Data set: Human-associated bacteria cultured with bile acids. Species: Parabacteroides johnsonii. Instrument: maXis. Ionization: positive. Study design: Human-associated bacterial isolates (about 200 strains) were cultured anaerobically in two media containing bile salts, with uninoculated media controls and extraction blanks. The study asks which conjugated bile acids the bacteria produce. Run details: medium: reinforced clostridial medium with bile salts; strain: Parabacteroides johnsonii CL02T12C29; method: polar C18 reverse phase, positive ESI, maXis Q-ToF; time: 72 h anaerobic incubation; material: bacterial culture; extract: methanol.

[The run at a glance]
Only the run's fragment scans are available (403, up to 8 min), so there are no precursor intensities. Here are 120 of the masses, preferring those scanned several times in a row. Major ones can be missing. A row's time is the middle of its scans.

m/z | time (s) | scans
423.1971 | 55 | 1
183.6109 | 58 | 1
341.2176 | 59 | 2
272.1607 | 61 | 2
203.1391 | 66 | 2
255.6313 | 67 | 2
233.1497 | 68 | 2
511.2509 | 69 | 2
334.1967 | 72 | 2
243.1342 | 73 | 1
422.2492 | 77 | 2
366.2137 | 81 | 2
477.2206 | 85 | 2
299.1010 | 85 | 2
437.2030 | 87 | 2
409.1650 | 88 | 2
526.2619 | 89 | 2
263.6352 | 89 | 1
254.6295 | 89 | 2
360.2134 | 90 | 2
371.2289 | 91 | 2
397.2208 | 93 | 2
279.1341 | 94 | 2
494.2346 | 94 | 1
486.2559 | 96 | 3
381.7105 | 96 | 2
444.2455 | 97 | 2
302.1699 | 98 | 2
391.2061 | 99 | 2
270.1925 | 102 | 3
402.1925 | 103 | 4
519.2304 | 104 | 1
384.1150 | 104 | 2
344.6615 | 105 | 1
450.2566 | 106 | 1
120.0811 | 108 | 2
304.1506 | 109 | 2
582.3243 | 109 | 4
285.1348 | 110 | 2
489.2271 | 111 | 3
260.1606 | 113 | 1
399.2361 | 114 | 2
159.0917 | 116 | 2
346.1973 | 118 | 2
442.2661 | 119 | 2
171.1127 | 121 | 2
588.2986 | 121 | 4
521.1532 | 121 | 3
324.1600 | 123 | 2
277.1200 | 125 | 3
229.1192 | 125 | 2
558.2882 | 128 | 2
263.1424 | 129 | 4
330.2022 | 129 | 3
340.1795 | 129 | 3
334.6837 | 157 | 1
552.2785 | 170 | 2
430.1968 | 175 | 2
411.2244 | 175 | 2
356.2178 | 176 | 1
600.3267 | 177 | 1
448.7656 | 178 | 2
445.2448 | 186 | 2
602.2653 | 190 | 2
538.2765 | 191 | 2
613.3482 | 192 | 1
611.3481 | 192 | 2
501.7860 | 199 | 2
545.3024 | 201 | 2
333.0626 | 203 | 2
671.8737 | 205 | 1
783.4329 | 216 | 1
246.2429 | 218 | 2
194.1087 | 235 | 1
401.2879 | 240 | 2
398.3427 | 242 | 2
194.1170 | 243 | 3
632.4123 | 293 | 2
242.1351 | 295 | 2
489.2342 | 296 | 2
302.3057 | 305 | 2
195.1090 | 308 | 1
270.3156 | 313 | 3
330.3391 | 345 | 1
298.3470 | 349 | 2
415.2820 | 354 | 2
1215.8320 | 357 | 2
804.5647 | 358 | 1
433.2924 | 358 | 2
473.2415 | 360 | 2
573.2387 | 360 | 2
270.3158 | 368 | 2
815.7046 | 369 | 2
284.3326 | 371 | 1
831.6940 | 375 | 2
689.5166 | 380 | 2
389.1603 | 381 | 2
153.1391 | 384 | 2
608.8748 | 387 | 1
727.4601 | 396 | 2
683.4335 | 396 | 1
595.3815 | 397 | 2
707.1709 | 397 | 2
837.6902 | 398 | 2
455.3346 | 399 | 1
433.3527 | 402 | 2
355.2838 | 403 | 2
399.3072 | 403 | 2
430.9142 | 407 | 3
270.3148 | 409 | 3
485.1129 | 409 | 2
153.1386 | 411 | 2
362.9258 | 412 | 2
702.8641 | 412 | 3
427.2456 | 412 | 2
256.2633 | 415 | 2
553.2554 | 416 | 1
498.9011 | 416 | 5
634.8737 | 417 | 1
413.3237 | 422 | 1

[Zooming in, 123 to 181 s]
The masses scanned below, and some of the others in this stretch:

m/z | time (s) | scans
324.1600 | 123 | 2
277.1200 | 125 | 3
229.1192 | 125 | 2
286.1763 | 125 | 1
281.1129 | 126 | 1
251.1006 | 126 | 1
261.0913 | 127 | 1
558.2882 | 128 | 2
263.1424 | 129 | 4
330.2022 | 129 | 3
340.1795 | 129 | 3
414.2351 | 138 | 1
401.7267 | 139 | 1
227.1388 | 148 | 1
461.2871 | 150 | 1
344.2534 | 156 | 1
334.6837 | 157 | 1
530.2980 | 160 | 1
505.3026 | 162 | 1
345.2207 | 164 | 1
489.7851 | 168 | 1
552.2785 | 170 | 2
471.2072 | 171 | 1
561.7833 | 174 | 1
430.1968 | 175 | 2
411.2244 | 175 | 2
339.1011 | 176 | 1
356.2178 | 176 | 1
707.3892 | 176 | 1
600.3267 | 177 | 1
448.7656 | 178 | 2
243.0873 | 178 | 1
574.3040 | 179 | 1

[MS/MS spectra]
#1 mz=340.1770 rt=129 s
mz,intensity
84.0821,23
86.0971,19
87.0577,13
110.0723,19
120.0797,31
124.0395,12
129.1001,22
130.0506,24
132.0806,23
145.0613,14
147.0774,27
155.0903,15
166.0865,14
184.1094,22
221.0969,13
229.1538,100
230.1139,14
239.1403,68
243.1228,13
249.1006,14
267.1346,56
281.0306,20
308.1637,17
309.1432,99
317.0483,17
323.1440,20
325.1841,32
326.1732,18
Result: Best ion formula, uncertain: C18H22N5O2+. This scan alone may not settle the call.

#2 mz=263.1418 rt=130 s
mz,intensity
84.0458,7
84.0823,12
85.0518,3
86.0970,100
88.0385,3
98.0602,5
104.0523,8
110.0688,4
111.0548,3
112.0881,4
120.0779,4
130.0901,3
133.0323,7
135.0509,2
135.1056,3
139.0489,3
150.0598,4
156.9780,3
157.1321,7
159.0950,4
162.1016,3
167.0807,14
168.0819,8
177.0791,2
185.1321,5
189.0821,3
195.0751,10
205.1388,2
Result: Tentatively Leu-met, CSCCC(NC(=O)C(N)CC(C)C)C(=O)O or a related isomer (C11H22N2O3S, [M+H]+). Likely class: Carboxylic acids and derivatives.
Peak assignments:
  167.0807 = C8H11N2O2+
  159.0950 = C7H15N2S+ (loss of C4H8O3)
  133.0323 = C5H9O2S+ (loss of C6H14N2O)
  104.0523 = C4H10NS+ (loss of C7H13NO3)
  98.0602 = C5H8NO+ (loss of C6H15NO2S)
  86.0970 = C5H12N+ (loss of C6H11NO3S)

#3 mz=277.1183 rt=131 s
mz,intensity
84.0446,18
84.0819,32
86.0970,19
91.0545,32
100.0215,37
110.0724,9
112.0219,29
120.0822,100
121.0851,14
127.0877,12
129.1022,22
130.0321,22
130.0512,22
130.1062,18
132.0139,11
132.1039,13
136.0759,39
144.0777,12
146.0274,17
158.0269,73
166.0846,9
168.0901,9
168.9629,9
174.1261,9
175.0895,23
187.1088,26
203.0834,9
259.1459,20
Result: Best ion formula, uncertain: C14H17N2O4+. This scan alone may not settle the call.

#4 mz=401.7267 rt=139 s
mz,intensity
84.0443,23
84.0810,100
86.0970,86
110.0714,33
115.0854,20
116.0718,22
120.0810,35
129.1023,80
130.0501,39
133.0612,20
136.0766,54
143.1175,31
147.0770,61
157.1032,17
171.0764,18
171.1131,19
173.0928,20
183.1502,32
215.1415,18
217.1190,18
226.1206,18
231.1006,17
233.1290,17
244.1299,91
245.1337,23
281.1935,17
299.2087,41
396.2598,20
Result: Low-mass fragments fit 130.0501 C5H8NO3+, 120.0810 C8H10N+, 86.0970 C5H12N+, 84.0810 C5H10N+, 84.0443 C4H6NO+.

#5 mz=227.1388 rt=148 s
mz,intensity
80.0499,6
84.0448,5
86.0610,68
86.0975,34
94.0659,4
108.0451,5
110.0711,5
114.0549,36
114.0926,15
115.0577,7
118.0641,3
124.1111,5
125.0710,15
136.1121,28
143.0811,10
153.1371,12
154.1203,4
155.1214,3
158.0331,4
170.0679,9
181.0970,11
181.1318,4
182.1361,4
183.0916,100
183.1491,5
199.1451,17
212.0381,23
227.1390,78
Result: Composition C11H19N2O3+; not identified further. Likely class: Carboxylic acids and derivatives.
Peak assignments:
  227.1390 = C11H19N2O3+ (precursor)
  199.1451 = C10H19N2O2+ (loss of CO)
  183.1491 = C10H19N2O+ (loss of CO2)
  181.0970 = C9H13N2O2+ (loss of C2H6O)
  143.0811 = C6H11N2O2+ (loss of C5H8O)
  136.1121 = C9H14N+ (loss of C2H5NO3)
  125.0710 = C6H9N2O+ (loss of C5H10O2)
  124.1111 = C8H14N+ (loss of C3H5NO3)
  114.0549 = C5H8NO2+ (loss of C6H11NO)
  108.0451 = C6H6NO+ (loss of C5H13NO2)
  94.0659 = C6H8N+ (loss of C5H11NO3)
  86.0610 = C4H8NO+ (loss of C7H11NO2)
  84.0448 = C4H6NO+ (loss of C7H13NO2)
  80.0499 = C5H6N+ (loss of C6H13NO3)

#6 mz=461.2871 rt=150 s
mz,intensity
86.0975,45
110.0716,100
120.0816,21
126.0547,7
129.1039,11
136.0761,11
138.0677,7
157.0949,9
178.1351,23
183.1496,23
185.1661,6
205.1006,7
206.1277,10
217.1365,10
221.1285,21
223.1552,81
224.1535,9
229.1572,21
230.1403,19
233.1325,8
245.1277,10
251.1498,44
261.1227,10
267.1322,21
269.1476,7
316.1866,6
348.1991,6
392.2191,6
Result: Low-mass fragments fit 136.0761 C8H10NO+, 120.0816 C8H10N+.

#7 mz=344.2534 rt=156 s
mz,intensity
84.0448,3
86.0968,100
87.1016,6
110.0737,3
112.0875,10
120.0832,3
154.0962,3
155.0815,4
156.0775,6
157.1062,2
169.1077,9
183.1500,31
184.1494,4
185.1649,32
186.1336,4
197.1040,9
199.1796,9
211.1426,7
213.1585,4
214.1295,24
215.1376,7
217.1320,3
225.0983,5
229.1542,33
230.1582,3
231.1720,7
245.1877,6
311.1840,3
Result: Tentatively Leu-Val-Ile, CCC(C)C(NC(=O)C(NC(=O)C(N)CC(C)C)C(C)C)C(=O)O or a related isomer (C17H33N3O4, [M+H]+).
Peak assignments:
  229.1542 = C11H21N2O3+ (loss of C6H13NO)
  213.1585 = C11H21N2O2+ (loss of C6H13NO2)
  199.1796 = C11H23N2O+ (loss of C6H11NO3)
  185.1649 = C10H21N2O+ (loss of C7H13NO3)
  183.1500 = C10H19N2O+ (loss of C7H15NO3)
  156.0775 = C6H10N3O2+ (loss of C11H24O2)
  112.0875 = C5H10N3+
  86.0968 = C5H12N+

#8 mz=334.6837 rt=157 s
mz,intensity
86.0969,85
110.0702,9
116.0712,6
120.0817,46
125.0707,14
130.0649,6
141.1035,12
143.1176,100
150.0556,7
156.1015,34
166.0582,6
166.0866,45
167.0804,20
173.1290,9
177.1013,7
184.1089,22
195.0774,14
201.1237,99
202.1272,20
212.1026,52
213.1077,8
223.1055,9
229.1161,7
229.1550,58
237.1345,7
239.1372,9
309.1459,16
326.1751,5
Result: Low-mass fragments fit 130.0649 C9H8N+, 120.0817 C8H10N+, 116.0712 C5H10NO2+, 86.0969 C5H12N+.

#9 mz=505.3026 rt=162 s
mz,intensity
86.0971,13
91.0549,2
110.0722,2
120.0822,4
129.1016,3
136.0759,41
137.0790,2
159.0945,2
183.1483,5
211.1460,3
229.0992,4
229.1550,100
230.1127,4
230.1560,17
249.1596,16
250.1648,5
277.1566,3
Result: Tentatively CCC(C)C(NC(=O)C1CCCN1C(=O)C(NC(=O)C(N)Cc1ccc(O)cc1)C(C)CC)C(=O)O or a related isomer (C26H40N4O6, [M+H]+).
Peak assignments:
  249.1596 = C14H21N2O2+
  229.1550 = C11H21N2O3+
  183.1483 = C10H19N2O+
  136.0759 = C8H10NO+
  86.0971 = C5H12N+
Ranked candidates for C26H40N4O6 [M+H]+:
  CCC(C)C(NC(=O)C1CCCN1C(=O)C(NC(=O)C(N)Cc1ccc(O)cc1)C(C)CC)C(=O)O, p=0.38
  CCC(C)C(NC(=O)C1CCCN1C(=O)C(CC(C)C)NC(=O)C(N)Cc1ccc(O)cc1)C(=O)O (in silico), p=0.03
  CCC(C)C(NC(=O)C(N)Cc1ccc(O)cc1)C(=O)N1CCCC1C(=O)NC(CC(C)C)C(=O)O (in silico), p=0.03
  none of these, p=0.56

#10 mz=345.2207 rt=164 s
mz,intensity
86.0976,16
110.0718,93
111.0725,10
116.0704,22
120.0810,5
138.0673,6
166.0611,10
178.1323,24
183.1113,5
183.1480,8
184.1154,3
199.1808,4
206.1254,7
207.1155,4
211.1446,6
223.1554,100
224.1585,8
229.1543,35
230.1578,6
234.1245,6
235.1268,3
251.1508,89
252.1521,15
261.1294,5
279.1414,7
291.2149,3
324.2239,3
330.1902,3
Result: Reads as magnesium adduct ion (MgC13H34N2O5Na+).

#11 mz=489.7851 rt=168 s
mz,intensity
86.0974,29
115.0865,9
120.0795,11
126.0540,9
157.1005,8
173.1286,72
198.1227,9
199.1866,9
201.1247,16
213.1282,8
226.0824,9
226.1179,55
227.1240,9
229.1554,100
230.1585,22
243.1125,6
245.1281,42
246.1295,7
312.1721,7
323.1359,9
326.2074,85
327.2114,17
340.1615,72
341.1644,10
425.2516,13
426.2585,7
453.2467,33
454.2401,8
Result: Low-mass fragments fit 157.1005 C12H13+, 115.0865 C5H11N2O+.

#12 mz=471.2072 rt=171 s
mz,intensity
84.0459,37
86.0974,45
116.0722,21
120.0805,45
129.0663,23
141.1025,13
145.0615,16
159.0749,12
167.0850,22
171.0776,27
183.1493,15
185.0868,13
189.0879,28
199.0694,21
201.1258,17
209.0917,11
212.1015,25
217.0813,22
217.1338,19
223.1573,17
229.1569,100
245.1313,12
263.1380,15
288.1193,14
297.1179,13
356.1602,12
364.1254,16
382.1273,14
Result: Low-mass fragments fit 141.1025 C7H13N2O+, 120.0805 C8H10N+.

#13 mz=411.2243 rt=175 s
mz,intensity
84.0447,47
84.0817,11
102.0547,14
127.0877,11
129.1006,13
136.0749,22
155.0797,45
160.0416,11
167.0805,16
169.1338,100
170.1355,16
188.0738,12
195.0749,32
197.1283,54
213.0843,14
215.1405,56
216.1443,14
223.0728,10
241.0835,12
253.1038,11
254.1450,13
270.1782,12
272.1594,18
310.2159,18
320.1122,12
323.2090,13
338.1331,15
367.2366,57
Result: Best ion formula, uncertain: C19H31N4O6+. This scan alone may not settle the call.
Peak assignments:
  338.1331 = C15H20N3O6+ (loss of C4H11N)
  272.1594 = C12H22N3O4+ (loss of C7H9NO2)
  223.0728 = C13H9N3O+•
  215.1405 = C13H17N3+•
  197.1283 = C10H17N2O2+
  169.1338 = C9H17N2O+
  167.0805 = C8H11N2O2+
  136.0749 = C8H10NO+
  102.0547 = C4H8NO2+
  84.0817 = C5H10N+
  84.0447 = C4H6NO+

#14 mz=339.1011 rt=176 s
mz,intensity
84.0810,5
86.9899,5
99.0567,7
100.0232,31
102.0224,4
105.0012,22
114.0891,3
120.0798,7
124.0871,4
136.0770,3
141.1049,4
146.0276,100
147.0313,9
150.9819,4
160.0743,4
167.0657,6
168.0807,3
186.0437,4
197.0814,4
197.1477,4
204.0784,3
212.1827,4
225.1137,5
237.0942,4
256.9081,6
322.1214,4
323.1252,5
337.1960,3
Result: C15H19N2O5S+; most likely C15H18N2O5S as [M+H]+. No structure assigned. This scan alone may not settle the call.
Peak assignments:
  237.0942 = C13H17O2S+ (loss of C2H2N2O3)
  167.0657 = C4H11N2O5+ (loss of C11H8S)
  146.0276 = C5H8NO2S+ (loss of C10H11NO3)
  120.0798 = C8H10N+
  105.0012 = C3H5O2S+
  86.9899 = C3H3OS+
  84.0810 = C5H10N+

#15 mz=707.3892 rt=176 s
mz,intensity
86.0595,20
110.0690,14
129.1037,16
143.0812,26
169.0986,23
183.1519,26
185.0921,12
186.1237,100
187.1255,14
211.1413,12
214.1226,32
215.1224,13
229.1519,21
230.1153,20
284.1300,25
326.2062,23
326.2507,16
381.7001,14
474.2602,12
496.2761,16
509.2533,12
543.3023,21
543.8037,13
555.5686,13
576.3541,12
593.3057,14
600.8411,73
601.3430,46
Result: Low-mass fragments fit 143.0812 C6H11N2O2+, 86.0595 C4H8NO+.

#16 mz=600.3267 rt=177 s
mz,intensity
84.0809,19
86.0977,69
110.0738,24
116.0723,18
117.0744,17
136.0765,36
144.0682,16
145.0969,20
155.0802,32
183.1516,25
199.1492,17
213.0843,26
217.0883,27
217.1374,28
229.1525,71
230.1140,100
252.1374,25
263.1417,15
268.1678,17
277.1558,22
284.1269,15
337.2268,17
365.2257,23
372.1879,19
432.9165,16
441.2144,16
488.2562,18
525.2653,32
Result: Low-mass fragments fit 145.0969 C6H13N2O2+, 136.0765 C8H10NO+, 84.0809 C5H10N+.

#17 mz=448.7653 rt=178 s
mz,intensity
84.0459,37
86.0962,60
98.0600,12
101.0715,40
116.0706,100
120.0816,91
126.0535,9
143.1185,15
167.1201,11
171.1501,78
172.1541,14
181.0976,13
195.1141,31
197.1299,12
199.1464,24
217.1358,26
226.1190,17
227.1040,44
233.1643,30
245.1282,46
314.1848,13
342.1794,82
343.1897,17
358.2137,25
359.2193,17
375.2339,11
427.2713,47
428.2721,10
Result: Low-mass fragments fit 171.1501 C9H19N2O+, 143.1185 C7H15N2O+, 120.0816 C8H10N+, 116.0706 C5H10NO2+, 101.0715 C4H9N2O+, 86.0962 C5H12N+.

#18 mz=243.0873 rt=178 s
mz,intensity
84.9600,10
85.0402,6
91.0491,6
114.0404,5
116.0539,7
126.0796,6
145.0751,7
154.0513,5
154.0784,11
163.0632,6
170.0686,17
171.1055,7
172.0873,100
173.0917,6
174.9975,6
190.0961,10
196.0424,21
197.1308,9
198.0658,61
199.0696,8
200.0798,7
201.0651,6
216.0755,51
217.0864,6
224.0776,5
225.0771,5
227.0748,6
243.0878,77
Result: [M+H]+ of C12H10N4O2; best candidate, uncertain: lumichrome, Cc1cc2nc3[nH]c(=O)[nH]c(=O)c3nc2cc1C. This scan alone may not settle the call.
Peak assignments:
  243.0878 = C12H11N4O2+ (precursor)
  225.0771 = C12H9N4O+ (loss of H2O)
  216.0755 = C11H10N3O2+ (loss of HCN)
  201.0651 = C11H9N2O2+ (loss of CH2N2)
  198.0658 = C11H8N3O+ (loss of CH3NO)
  172.0873 = C10H10N3+ (loss of C2HNO2)
  145.0751 = C9H9N2+ (loss of C3H2N2O2)
  85.0402 = C3H5N2O+ (loss of C9H6N2O)
Ranked candidates for C12H10N4O2 [M+H]+:
  lumichrome, Cc1cc2nc3[nH]c(=O)[nH]c(=O)c3nc2cc1C, p=0.52
  none of these, p=0.48

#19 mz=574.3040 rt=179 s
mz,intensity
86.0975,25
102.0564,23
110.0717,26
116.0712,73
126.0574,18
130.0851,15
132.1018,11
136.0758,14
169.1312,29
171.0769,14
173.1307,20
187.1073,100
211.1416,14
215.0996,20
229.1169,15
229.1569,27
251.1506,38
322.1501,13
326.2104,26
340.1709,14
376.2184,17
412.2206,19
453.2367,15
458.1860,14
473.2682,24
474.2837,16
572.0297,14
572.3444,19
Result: Low-mass fragments fit 136.0758 C8H10NO+, 116.0712 C5H10NO2+.

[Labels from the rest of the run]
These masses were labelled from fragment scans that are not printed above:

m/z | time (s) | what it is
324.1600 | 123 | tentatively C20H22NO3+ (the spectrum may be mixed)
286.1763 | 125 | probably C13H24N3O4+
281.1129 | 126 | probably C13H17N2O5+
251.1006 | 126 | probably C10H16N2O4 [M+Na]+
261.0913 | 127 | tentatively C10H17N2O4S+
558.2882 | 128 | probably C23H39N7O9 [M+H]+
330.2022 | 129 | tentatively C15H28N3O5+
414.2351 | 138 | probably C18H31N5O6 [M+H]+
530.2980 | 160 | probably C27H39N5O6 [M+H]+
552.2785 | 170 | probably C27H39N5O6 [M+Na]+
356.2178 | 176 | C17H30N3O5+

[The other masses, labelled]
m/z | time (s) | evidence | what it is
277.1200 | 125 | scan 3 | tentatively C14H17N2O4+
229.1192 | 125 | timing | probably [M+H]+ of the molecule that gives 251.1006 (C10H16N2O4)
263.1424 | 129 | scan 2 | tentatively Leu-met or an isomer, C11H22N2O3S [M+H]+
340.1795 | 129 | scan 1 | tentatively C18H22N5O2+
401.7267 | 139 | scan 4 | unknown
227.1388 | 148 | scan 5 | C11H19N2O3+
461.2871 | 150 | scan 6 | unknown
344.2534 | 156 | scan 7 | tentatively Leu-Val-Ile or an isomer, C17H33N3O4 [M+H]+
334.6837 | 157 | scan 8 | unknown
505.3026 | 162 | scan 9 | tentatively CCC(C)C(NC(=O)C1CCCN1C(=O)C(NC(=O)C(N)Cc1ccc(O)cc1)C(C)CC)C(=O)O or an isomer, C26H40N4O6 [M+H]+
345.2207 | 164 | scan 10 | probably a magnesium adduct ion
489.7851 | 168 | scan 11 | unknown
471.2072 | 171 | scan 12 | unknown
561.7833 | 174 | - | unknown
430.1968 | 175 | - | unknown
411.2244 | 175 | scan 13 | tentatively C19H31N4O6+
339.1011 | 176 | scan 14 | probably C15H18N2O5S [M+H]+
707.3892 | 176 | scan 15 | unknown
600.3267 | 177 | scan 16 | unknown
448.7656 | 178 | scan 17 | unknown
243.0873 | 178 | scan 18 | tentatively lumichrome, C12H10N4O2 [M+H]+
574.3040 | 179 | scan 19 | unknown

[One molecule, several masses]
- At 126 s, 2 masses probably come from one molecule, C10H16N2O4: 251.1006 [M+Na]+ and 229.1192 [M+H]+.